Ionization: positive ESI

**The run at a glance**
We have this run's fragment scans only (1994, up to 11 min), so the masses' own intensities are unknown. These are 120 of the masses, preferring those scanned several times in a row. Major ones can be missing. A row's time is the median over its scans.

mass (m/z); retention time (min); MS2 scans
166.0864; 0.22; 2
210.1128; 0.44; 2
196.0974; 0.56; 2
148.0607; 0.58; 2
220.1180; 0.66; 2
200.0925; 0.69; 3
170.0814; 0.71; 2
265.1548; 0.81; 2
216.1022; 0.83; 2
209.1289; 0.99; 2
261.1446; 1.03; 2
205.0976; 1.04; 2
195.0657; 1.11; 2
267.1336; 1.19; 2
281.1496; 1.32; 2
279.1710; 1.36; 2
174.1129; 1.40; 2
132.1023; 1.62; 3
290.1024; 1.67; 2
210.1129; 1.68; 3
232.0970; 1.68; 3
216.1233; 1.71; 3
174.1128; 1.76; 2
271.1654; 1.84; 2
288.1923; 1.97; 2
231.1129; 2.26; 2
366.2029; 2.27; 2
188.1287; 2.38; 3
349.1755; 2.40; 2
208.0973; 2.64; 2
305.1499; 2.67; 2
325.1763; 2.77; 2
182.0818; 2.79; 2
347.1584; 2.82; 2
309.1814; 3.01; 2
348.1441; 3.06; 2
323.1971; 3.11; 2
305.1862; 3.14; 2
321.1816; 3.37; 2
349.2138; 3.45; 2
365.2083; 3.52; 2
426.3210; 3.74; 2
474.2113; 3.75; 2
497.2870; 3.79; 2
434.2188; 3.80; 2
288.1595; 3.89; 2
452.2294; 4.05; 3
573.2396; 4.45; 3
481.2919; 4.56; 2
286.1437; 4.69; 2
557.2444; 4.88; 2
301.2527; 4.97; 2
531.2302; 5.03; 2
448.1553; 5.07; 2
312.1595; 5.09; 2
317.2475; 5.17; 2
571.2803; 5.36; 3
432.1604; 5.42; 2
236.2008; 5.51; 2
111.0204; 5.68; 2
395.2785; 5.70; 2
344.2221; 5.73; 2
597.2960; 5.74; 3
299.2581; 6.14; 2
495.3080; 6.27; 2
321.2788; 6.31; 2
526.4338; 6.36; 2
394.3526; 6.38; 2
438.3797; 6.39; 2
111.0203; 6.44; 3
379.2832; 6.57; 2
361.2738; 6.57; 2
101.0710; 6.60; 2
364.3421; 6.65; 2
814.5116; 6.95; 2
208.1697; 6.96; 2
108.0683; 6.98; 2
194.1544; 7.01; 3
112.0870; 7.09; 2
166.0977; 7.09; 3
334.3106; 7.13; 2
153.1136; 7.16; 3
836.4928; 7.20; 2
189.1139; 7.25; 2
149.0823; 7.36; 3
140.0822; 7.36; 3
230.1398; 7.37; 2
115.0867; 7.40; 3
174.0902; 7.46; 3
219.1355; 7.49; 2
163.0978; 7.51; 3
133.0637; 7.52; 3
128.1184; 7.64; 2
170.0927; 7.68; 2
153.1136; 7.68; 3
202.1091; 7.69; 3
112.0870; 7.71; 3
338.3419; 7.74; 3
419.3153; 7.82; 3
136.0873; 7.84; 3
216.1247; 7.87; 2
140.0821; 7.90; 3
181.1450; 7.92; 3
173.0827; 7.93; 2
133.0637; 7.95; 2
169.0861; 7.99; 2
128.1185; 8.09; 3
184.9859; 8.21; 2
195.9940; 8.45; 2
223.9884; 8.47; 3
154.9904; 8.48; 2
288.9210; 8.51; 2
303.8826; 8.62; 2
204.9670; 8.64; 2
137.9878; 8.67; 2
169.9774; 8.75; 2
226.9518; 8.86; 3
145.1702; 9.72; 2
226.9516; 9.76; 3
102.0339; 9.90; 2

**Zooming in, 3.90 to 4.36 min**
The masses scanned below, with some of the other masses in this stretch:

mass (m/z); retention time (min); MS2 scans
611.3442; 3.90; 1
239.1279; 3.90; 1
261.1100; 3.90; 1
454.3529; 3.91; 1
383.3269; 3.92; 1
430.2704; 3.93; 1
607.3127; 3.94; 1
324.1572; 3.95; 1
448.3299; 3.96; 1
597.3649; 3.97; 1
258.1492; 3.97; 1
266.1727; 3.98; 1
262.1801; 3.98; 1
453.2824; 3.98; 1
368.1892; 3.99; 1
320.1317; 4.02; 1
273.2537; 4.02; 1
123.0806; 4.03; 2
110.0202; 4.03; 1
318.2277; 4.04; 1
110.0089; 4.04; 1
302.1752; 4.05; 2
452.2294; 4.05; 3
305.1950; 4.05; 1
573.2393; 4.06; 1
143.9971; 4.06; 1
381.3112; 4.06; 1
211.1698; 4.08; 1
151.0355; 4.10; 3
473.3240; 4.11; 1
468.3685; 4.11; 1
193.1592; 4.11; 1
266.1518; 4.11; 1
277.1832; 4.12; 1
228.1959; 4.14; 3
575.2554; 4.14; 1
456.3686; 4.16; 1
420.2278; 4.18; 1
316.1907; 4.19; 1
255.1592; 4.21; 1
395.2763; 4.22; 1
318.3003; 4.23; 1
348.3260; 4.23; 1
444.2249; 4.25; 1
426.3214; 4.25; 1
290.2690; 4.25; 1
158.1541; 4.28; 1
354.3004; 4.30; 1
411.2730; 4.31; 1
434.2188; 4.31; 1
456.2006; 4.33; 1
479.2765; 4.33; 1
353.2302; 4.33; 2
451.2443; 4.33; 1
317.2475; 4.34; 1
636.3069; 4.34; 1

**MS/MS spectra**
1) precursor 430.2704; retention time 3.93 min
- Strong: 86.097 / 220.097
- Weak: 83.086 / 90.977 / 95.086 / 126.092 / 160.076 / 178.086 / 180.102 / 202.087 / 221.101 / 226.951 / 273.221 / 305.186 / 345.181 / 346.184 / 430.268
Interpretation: Ion formula probably C24H36N3O4+.
Peak assignments:
  83.086 C6H11+
  86.097 C5H12N+
  95.086 C7H11+
  126.092 C7H12NO+
  160.076 C10H10NO+
  178.086 C10H12NO2+
  180.102 C10H14NO2+
  202.087 C12H12NO2+
  220.097 C12H14NO3+
  273.221 C19H29O+ (C5H7N3O3 lost)
  305.186 C17H25N2O3+ (C7H11NO lost)
  345.181 C19H25N2O4+ (C5H11N lost)
  430.268 C24H36N3O4+ precursor

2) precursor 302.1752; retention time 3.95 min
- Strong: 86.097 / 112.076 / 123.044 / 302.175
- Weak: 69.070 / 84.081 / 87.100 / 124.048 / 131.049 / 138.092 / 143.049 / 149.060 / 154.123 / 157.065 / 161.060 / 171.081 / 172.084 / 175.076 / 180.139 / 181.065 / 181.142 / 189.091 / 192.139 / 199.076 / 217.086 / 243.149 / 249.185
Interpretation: C18H24NO3+; most likely C18H23NO3 as [M+H]+. No structure assigned.
Peak assignments:
  69.070 C5H9+
  84.081 C5H10N+
  86.097 C5H12N+
  112.076 C6H10NO+ (C12H14O2 lost)
  123.044 C7H7O2+ (C11H17NO lost)
  131.049 C9H7O+ (C9H17NO2 lost)
  149.060 C9H9O2+ (C9H15NO lost)
  154.123 C9H16NO+ (C9H8O2 lost)
  171.081 C12H11O+ (C6H13NO2 lost)
  175.076 C11H11O2+ (C7H13NO lost)
  180.139 C11H18NO+ (C7H6O2 lost)
  189.091 C12H13O2+ (C6H11NO lost)
  199.076 C13H11O2+ (C5H13NO lost)
  217.086 C13H13O3+ (C5H11N lost)
  302.175 C18H24NO3+ precursor
Possible structures for C18H23NO3 [M+H]+ (probability):
  O=C(C=CC=CCCc1ccc(O)c(O)c1)N1CCCCC1 (in silico), p=22%
  something else, p=78%

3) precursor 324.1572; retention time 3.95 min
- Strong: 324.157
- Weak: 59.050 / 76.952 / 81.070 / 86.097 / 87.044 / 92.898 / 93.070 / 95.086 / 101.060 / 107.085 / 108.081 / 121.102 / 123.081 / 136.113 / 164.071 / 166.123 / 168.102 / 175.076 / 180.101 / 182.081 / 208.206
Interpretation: C18H23NNaO3+; most likely C18H23NO3 as [M+Na]+. No structure assigned. This ion alone may not settle the call.
Peak assignments:
  59.050 C3H7O+
  81.070 C6H9+
  86.097 C5H12N+
  87.044 C4H7O2+
  93.070 C7H9+
  95.086 C7H11+
  101.060 C5H9O2+
  107.085 C8H11+
  108.081 C7H10N+
  121.102 C9H13+
  123.081 C8H11O+
  136.113 C9H14N+ (C9H9NaO3 lost)
  164.071 C9H10NO2+ (C9H13NaO lost)
  166.123 C10H16NO+ (C8H7NaO2 lost)
  168.102 C9H14NO2+ (C9H9NaO lost)
  175.076 C11H11O2+ (C7H12NNaO lost)
  180.101 C10H14NO2+ (C8H9NaO lost)
  182.081 C9H12NO3+ (C9H11Na lost)
  324.157 C18H23NNaO3+ precursor

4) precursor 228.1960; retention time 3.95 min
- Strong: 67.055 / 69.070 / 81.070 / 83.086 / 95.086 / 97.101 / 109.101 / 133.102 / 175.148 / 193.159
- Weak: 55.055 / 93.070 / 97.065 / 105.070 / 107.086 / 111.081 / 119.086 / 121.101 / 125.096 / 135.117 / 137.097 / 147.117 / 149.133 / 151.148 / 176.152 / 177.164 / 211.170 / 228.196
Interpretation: Composition C13H26NO2+; not identified further. Likely class: Fatty Acyls.
Peak assignments:
  55.055 C4H7+ (C9H19NO2 lost)
  67.055 C5H7+ (C8H19NO2 lost)
  69.070 C5H9+ (C8H17NO2 lost)
  81.070 C6H9+ (C7H17NO2 lost)
  83.086 C6H11+ (C7H15NO2 lost)
  93.070 C7H9+
  95.086 C7H11+ (C6H15NO2 lost)
  97.065 C6H9O+ (C7H17NO lost)
  97.101 C7H13+ (C6H13NO2 lost)
  105.070 C8H9+
  107.086 C8H11+
  109.101 C8H13+ (C5H13NO2 lost)
  111.081 C7H11O+ (C6H15NO lost)
  119.086 C9H11+
  121.101 C9H13+
  125.096 C8H13O+ (C5H13NO lost)
  133.102 C10H13+
  135.117 C10H15+
  147.117 C11H15+
  149.133 C11H17+
  151.148 C11H19+ (C2H7NO2 lost)
  175.148 C13H19+ (2 H2O + NH3 lost)
  193.159 C13H21O+ (H2O + NH3 lost)
  211.170 C13H23O2+ (NH3 lost)
  228.196 C13H26NO2+ precursor

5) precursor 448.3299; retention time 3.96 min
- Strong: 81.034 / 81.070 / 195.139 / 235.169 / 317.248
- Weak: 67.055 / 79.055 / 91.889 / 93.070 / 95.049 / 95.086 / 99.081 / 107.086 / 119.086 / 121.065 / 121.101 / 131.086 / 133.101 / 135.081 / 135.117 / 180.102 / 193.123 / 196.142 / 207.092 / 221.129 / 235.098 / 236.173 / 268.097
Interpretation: Low-mass fragments fit 135.117 C10H15+, 135.081 C9H11O+, 133.101 C10H13+, 131.086 C10H11+, 121.101 C9H13+, 121.065 C8H9O+, 119.086 C9H11+, 107.086 C8H11+, 99.081 C6H11O+, 95.086 C7H11+, 95.049 C6H7O+, 93.070 C7H9+, 81.070 C6H9+, 81.034 C5H5O+, 79.055 C6H7+, 67.055 C5H7+.

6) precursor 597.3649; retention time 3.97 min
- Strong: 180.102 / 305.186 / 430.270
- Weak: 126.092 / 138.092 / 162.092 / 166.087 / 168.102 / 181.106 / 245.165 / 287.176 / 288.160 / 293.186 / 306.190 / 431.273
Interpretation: [M+H]+ of C33H48N4O6; best candidate, uncertain: Stercobilinogen, CCC1C(=O)NC(Cc2[nH]c(Cc3[nH]c(CC4NC(=O)C(C)C4CC)c(C)c3CCC(=O)O)c(CCC(=O)O)c2C)C1C. Likely class: Tetrapyrroles and derivatives.
Peak assignments:
  126.092 C7H12NO+
  138.092 C8H12NO+
  166.087 C9H12NO2+
  168.102 C9H14NO2+
  180.102 C10H14NO2+
  287.176 C17H23N2O2+
  305.186 C17H25N2O3+
  430.270 C24H36N3O4+ (C9H13NO2 lost)
Possible structures for C33H48N4O6 [M+H]+ (probability):
  Stercobilinogen, CCC1C(=O)NC(Cc2[nH]c(Cc3[nH]c(CC4NC(=O)C(C)C4CC)c(C)c3CCC(=O)O)c(CCC(=O)O)c2C)C1C, p=60%
  something else, p=40%

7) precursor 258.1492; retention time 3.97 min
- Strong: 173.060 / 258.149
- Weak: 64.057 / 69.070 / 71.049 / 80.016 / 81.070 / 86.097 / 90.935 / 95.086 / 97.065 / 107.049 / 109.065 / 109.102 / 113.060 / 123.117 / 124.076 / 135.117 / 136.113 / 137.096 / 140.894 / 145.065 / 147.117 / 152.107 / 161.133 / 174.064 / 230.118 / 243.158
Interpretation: C16H20NO2+; most likely C16H19NO2 as [M+H]+. No structure assigned.
Peak assignments:
  69.070 C5H9+ (C11H11NO2 lost)
  71.049 C4H7O+ (C12H13NO lost)
  81.070 C6H9+ (C10H11NO2 lost)
  86.097 C5H12N+ (C11H8O2 lost)
  95.086 C7H11+ (C9H9NO2 lost)
  97.065 C6H9O+ (C10H11NO lost)
  107.049 C7H7O+ (C9H13NO lost)
  109.065 C7H9O+ (C9H11NO lost)
  109.102 C8H13+ (C8H7NO2 lost)
  113.060 C6H9O2+ (C10H11N lost)
  123.117 C9H15+ (C7H5NO2 lost)
  124.076 C7H10NO+ (C9H10O lost)
  135.117 C10H15+ (C6H5NO2 lost)
  136.113 C9H14N+ (C7H6O2 lost)
  137.096 C9H13O+ (C7H7NO lost)
  145.065 C10H9O+ (C6H11NO lost)
  147.117 C11H15+ (C5H5NO2 lost)
  152.107 C9H14NO+ (C7H6O lost)
  161.133 C12H17+ (C4H3NO2 lost)
  173.060 C11H9O2+ (C5H11N lost)
  230.118 C14H16NO2+ (C2H4 lost)
  258.149 C16H20NO2+ precursor

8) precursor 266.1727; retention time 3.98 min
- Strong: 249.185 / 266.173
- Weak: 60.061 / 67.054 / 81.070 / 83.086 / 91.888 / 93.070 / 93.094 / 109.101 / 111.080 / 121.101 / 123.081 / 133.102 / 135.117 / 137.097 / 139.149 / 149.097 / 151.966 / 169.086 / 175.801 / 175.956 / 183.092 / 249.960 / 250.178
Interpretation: C13H25NNaO3+; most likely C13H25NO3 as [M+Na]+. No structure assigned. This ion alone may not settle the call.
Peak assignments:
  67.054 C5H7+ (C8H18NNaO3 lost)
  81.070 C6H9+ (C7H16NNaO3 lost)
  83.086 C6H11+ (C7H14NNaO3 lost)
  93.070 C7H9+
  109.101 C8H13+ (C5H12NNaO3 lost)
  111.080 C7H11O+ (C6H14NNaO2 lost)
  121.101 C9H13+
  123.081 C8H11O+
  133.102 C10H13+
  135.117 C10H15+
  137.097 C9H13O+
  139.149 C10H19+ (C3H6NNaO3 lost)
  149.097 C10H13O+
  169.086 C9H13O3+
  266.173 C13H25NNaO3+ precursor

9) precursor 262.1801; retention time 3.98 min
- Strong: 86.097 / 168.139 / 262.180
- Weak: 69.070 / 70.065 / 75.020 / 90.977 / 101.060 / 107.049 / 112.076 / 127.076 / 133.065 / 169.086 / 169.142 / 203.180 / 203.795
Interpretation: C16H24NO2+; most likely C16H23NO2 as [M+H]+. No structure assigned.
Peak assignments:
  69.070 C5H9+ (C11H15NO2 lost)
  70.065 C4H8N+ (C12H16O2 lost)
  86.097 C5H12N+ (C11H12O2 lost)
  101.060 C5H9O2+ (C11H15N lost)
  107.049 C7H7O+ (C9H17NO lost)
  112.076 C6H10NO+ (C10H14O lost)
  127.076 C7H11O2+ (C9H13N lost)
  133.065 C9H9O+ (C7H15NO lost)
  168.139 C10H18NO+ (C6H6O lost)
  203.180 C15H23+ (CHNO2 lost)
  262.180 C16H24NO2+ precursor
Possible structures for C16H23NO2 [M+H]+ (probability):
  O=C(CCCCc1ccc(O)cc1)N1CCCCC1 (in silico), p=21%
  5-(2-hydroxyphenyl)-1-piperidin-1-ylpentan-1-one, O=C(CCCCc1ccccc1O)N1CCCCC1, p=5%
  something else, p=74%

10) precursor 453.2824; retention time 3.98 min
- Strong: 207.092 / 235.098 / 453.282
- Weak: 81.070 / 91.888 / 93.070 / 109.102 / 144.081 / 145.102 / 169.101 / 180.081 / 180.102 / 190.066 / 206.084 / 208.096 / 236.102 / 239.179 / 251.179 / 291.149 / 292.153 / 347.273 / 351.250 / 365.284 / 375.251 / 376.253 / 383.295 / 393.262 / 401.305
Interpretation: Ion formula probably C23H42NaO7+. A better scan would help confirm this.

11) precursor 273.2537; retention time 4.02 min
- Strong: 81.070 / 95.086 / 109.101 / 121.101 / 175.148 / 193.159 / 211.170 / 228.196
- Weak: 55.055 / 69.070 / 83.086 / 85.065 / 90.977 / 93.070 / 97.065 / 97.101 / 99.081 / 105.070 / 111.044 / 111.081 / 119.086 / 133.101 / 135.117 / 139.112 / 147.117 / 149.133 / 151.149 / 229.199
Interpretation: Formula candidates: C15H33N2O2+ 0.11. Neutral losses: C2H7N to 228.196. Low-mass fragments fit 109.101 C8H13+, 99.081 C6H11O+, 97.101 C7H13+, 95.086 C7H11+, 85.065 C5H9O+, 83.086 C6H11+, 81.070 C6H9+, 69.070 C5H9+, 55.055 C4H7+.

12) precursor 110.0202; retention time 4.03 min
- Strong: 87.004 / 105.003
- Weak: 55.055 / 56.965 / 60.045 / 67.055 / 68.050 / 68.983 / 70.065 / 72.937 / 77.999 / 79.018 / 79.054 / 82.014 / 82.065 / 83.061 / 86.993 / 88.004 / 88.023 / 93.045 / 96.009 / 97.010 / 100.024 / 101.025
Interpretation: Likely inorganic or metal-containing ion.

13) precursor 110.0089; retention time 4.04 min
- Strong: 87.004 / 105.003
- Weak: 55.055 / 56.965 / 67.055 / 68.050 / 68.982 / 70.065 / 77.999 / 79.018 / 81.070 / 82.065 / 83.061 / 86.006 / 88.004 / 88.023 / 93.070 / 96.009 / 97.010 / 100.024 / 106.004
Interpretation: Likely magnesium adduct ion: MgC3H4NO2+.

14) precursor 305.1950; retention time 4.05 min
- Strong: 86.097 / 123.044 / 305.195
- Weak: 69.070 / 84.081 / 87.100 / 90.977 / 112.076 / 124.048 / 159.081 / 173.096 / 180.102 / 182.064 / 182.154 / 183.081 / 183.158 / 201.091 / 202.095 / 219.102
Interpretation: Low-mass fragments fit 112.076 C6H10NO+, 86.097 C5H12N+, 69.070 C5H9+.

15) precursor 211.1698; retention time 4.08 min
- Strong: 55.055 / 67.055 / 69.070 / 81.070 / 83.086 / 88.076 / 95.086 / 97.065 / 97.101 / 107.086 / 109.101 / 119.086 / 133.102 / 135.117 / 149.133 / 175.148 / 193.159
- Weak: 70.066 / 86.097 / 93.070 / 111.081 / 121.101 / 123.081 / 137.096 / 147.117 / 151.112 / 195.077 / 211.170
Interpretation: Neutral losses: H2O to 193.159, 2 H2O to 175.148. Low-mass fragments fit 151.112 C10H15O+, 149.133 C11H17+, 137.096 C9H13O+, 135.117 C10H15+, 123.081 C8H11O+, 121.101 C9H13+, 111.081 C7H11O+, 109.101 C8H13+, 107.086 C8H11+, 97.101 C7H13+, 97.065 C6H9O+, 95.086 C7H11+, 93.070 C7H9+, 83.086 C6H11+, 81.070 C6H9+, 69.070 C5H9+, 67.055 C5H7+, 55.055 C4H7+.

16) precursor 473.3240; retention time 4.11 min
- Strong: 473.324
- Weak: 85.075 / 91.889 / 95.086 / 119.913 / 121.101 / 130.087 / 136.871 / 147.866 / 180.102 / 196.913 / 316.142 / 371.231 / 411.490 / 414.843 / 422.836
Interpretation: Composition C27H46NaO5+; not identified further. This ion alone may not settle the call.

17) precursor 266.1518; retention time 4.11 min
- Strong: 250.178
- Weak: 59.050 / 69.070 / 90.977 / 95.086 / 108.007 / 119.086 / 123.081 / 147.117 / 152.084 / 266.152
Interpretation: Composition C13H25KNO2+; not identified further. This ion alone may not settle the call. Some main peaks are unassigned, so the spectrum may be mixed.

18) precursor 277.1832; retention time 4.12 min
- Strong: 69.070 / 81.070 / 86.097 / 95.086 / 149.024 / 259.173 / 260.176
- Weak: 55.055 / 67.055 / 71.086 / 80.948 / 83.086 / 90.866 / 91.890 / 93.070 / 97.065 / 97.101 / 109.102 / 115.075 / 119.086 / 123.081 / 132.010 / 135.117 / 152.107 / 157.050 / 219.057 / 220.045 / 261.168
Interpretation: Neutral losses: H2O to 259.173. Low-mass fragments fit 115.075 C6H11O2+, 97.101 C7H13+, 83.086 C6H11+, 71.086 C5H11+, 69.070 C5H9+, 67.055 C5H7+, 55.055 C4H7+.

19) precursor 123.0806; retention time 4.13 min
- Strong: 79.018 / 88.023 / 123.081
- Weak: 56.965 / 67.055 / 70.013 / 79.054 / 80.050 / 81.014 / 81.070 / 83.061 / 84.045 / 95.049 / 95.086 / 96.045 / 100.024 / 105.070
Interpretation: C8H11O+; most likely C8H10O as [M+H]+. No structure assigned.
Peak assignments:
  67.055 C5H7+ (C3H4O lost)
  79.018 C5H3O+ (C3H8 lost)
  81.070 C6H9+ (C2H2O lost)
  95.086 C7H11+ (CO lost)
  105.070 C8H9+ (H2O lost)
  123.081 C8H11O+ precursor

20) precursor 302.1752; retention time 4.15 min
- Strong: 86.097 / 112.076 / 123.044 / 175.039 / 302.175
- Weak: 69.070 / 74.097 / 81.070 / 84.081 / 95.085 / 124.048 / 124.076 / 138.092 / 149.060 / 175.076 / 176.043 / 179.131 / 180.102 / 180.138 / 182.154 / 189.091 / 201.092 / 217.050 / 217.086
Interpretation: C18H24NO3+; most likely C18H23NO3 as [M+H]+. No structure assigned.
Peak assignments:
  69.070 C5H9+
  84.081 C5H10N+
  86.097 C5H12N+
  112.076 C6H10NO+ (C12H14O2 lost)
  123.044 C7H7O2+ (C11H17NO lost)
  138.092 C8H12NO+ (C10H12O2 lost)
  175.039 C10H7O3+ (C8H17N lost)
  175.076 C11H11O2+ (C7H13NO lost)
  180.102 C10H14NO2+ (C8H10O lost)
  189.091 C12H13O2+ (C6H11NO lost)
  201.092 C13H13O2+ (C5H11NO lost)
  217.086 C13H13O3+ (C5H11N lost)
  302.175 C18H24NO3+ precursor
Possible structures for C18H23NO3 [M+H]+ (probability):
  O=C(C=CC=CCCc1ccc(O)c(O)c1)N1CCCCC1 (in silico), p=16%
  something else, p=84%

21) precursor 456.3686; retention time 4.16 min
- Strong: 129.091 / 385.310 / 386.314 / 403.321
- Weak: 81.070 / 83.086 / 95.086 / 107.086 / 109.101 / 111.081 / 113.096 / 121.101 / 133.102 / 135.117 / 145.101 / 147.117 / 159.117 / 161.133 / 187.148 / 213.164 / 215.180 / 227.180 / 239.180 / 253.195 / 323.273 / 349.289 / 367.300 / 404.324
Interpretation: Tentatively CC(O)C(O)CCC(C)C1CCC2C3C(O)CC4CC(O)CCC4(C)C3CC(O)C12C or a related isomer (C26H46O5, [M+NH4]+). Likely class: Steroids and steroid derivatives.
Peak assignments:
  81.070 C6H9+
  83.086 C6H11+
  95.086 C7H11+
  107.086 C8H11+
  109.101 C8H13+
  111.081 C7H11O+
  113.096 C7H13O+
  121.101 C9H13+
  129.091 C7H13O2+
  133.102 C10H13+
  135.117 C10H15+
  145.101 C11H13+
  147.117 C11H15+
  159.117 C12H15+
  161.133 C12H17+
  187.148 C14H19+
  213.164 C16H21+
  215.180 C16H23+
  227.180 C17H23+
  239.180 C18H23+
  323.273 C24H35+
  367.300 C26H39O+
  385.310 C26H41O2+
  403.321 C26H43O3+ (2 H2O + NH3 lost)
Possible structures for C26H46O5 [M+NH4]+ (probability):
  CC(O)C(O)CCC(C)C1CCC2C3C(O)CC4CC(O)CCC4(C)C3CC(O)C12C, p=22%
  CC(CCC(O)CCO)C1CCC2C3C(O)CC4CC(O)CCC4(C)C3CC(O)C12C, p=13%
  something else, p=65%

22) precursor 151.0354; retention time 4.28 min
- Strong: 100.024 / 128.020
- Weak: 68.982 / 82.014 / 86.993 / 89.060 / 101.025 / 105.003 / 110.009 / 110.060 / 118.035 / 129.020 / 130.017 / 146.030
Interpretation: Likely magnesium adduct ion: MgC5H7N2O2+.

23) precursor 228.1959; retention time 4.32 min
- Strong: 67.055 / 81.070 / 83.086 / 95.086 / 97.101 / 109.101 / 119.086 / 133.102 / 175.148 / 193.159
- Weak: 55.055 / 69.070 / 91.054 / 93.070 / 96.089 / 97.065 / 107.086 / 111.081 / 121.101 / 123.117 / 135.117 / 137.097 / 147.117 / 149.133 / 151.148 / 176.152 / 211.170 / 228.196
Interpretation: Composition C13H26NO2+; not identified further. Likely class: Fatty Acyls.
Peak assignments:
  55.055 C4H7+ (C9H19NO2 lost)
  67.055 C5H7+ (C8H19NO2 lost)
  69.070 C5H9+ (C8H17NO2 lost)
  81.070 C6H9+ (C7H17NO2 lost)
  83.086 C6H11+ (C7H15NO2 lost)
  91.054 C7H7+
  93.070 C7H9+
  95.086 C7H11+ (C6H15NO2 lost)
  97.065 C6H9O+ (C7H17NO lost)
  97.101 C7H13+ (C6H13NO2 lost)
  107.086 C8H11+
  109.101 C8H13+ (C5H13NO2 lost)
  111.081 C7H11O+ (C6H15NO lost)
  119.086 C9H11+
  121.101 C9H13+
  123.117 C9H15+ (C4H11NO2 lost)
  133.102 C10H13+
  135.117 C10H15+
  147.117 C11H15+
  149.133 C11H17+
  151.148 C11H19+ (C2H7NO2 lost)
  175.148 C13H19+ (2 H2O + NH3 lost)
  193.159 C13H21O+ (H2O + NH3 lost)
  211.170 C13H23O2+ (NH3 lost)
  228.196 C13H26NO2+ precursor

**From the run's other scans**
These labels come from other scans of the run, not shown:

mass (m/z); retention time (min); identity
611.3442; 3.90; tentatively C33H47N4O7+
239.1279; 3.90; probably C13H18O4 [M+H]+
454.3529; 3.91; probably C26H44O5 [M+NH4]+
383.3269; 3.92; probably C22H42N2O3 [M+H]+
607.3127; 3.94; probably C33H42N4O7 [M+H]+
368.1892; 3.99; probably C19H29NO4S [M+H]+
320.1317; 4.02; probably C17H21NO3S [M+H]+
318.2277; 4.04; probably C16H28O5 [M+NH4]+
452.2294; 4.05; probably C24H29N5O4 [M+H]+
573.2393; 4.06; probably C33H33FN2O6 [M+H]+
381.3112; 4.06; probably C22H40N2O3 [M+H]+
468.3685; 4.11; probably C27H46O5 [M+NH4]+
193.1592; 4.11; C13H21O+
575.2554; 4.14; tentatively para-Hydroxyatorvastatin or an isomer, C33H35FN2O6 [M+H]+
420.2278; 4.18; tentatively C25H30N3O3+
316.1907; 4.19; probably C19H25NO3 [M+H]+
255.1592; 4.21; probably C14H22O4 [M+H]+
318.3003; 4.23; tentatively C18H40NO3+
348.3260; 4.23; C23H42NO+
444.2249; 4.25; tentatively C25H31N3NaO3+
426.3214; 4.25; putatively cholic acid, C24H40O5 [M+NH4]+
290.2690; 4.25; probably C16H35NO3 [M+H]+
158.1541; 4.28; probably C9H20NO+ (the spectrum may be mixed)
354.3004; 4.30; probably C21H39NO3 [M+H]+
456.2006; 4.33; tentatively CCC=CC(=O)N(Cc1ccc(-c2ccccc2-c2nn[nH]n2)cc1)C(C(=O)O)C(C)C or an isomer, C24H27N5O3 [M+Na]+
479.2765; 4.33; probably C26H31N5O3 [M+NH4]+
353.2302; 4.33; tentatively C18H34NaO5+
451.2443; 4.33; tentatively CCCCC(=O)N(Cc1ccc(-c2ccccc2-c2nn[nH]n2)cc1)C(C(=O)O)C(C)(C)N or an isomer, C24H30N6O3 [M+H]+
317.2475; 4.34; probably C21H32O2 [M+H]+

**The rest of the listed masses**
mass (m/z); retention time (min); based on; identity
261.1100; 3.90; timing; probably [M+Na]+ of the molecule that gives 239.1279 (C13H18O4)
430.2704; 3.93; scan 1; tentatively C24H36N3O4+
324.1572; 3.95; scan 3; probably C18H23NO3 [M+Na]+
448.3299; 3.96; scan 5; unknown
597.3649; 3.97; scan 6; tentatively Stercobilinogen, C33H48N4O6 [M+H]+
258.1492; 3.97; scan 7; probably C16H19NO2 [M+H]+
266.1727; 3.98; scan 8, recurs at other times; probably C13H25NO3 [M+Na]+ (perhaps background, or a peak's tail)
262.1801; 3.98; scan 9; probably C16H23NO2 [M+H]+
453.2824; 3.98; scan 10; tentatively C23H42NaO7+
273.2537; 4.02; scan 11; unknown
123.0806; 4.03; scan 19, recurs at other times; probably C8H10O [M+H]+ (perhaps background, or a peak's tail)
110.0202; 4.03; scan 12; probably an inorganic or metal-containing ion
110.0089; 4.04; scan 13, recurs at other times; probably a magnesium adduct ion (perhaps background, or a peak's tail)
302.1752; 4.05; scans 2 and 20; probably C18H23NO3 [M+H]+
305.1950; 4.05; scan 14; unknown
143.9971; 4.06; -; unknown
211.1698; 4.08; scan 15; unknown
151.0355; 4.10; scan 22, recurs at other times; probably a magnesium adduct ion (perhaps background, or a peak's tail)
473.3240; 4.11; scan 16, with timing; probably [M+Na]+ of the molecule that gives 468.3685 (C27H46O5)
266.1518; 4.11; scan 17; probably C13H25KNO2+ (the spectrum may be mixed)
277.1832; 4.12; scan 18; unknown
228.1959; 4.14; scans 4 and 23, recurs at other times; C13H26NO2+ (perhaps background, or a peak's tail)
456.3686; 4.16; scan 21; tentatively CC(O)C(O)CCC(C)C1CCC2C3C(O)CC4CC(O)CCC4(C)C3CC(O)C12C or an isomer, C26H46O5 [M+NH4]+
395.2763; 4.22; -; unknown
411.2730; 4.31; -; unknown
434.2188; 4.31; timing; probably [M+H]+ of the molecule that gives 456.2006 (C24H27N5O3)
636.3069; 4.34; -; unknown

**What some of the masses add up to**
- At 3.90 min, 2 masses probably come from one molecule, C13H18O4: 239.1279 [M+H]+ and 261.1100 [M+Na]+.
- At 4.11 min, 2 masses probably come from one molecule, C27H46O5: 468.3685 [M+NH4]+ and 473.3240 [M+Na]+.
- At 4.33 min, 2 masses probably come from one molecule, tentatively CCC=CC(=O)N(Cc1ccc(-c2ccccc2-c2nn[nH]n2)cc1)C(C(=O)O)C(C)C or an isomer (C24H27N5O3): 456.2006 [M+Na]+ and 434.2188 [M+H]+.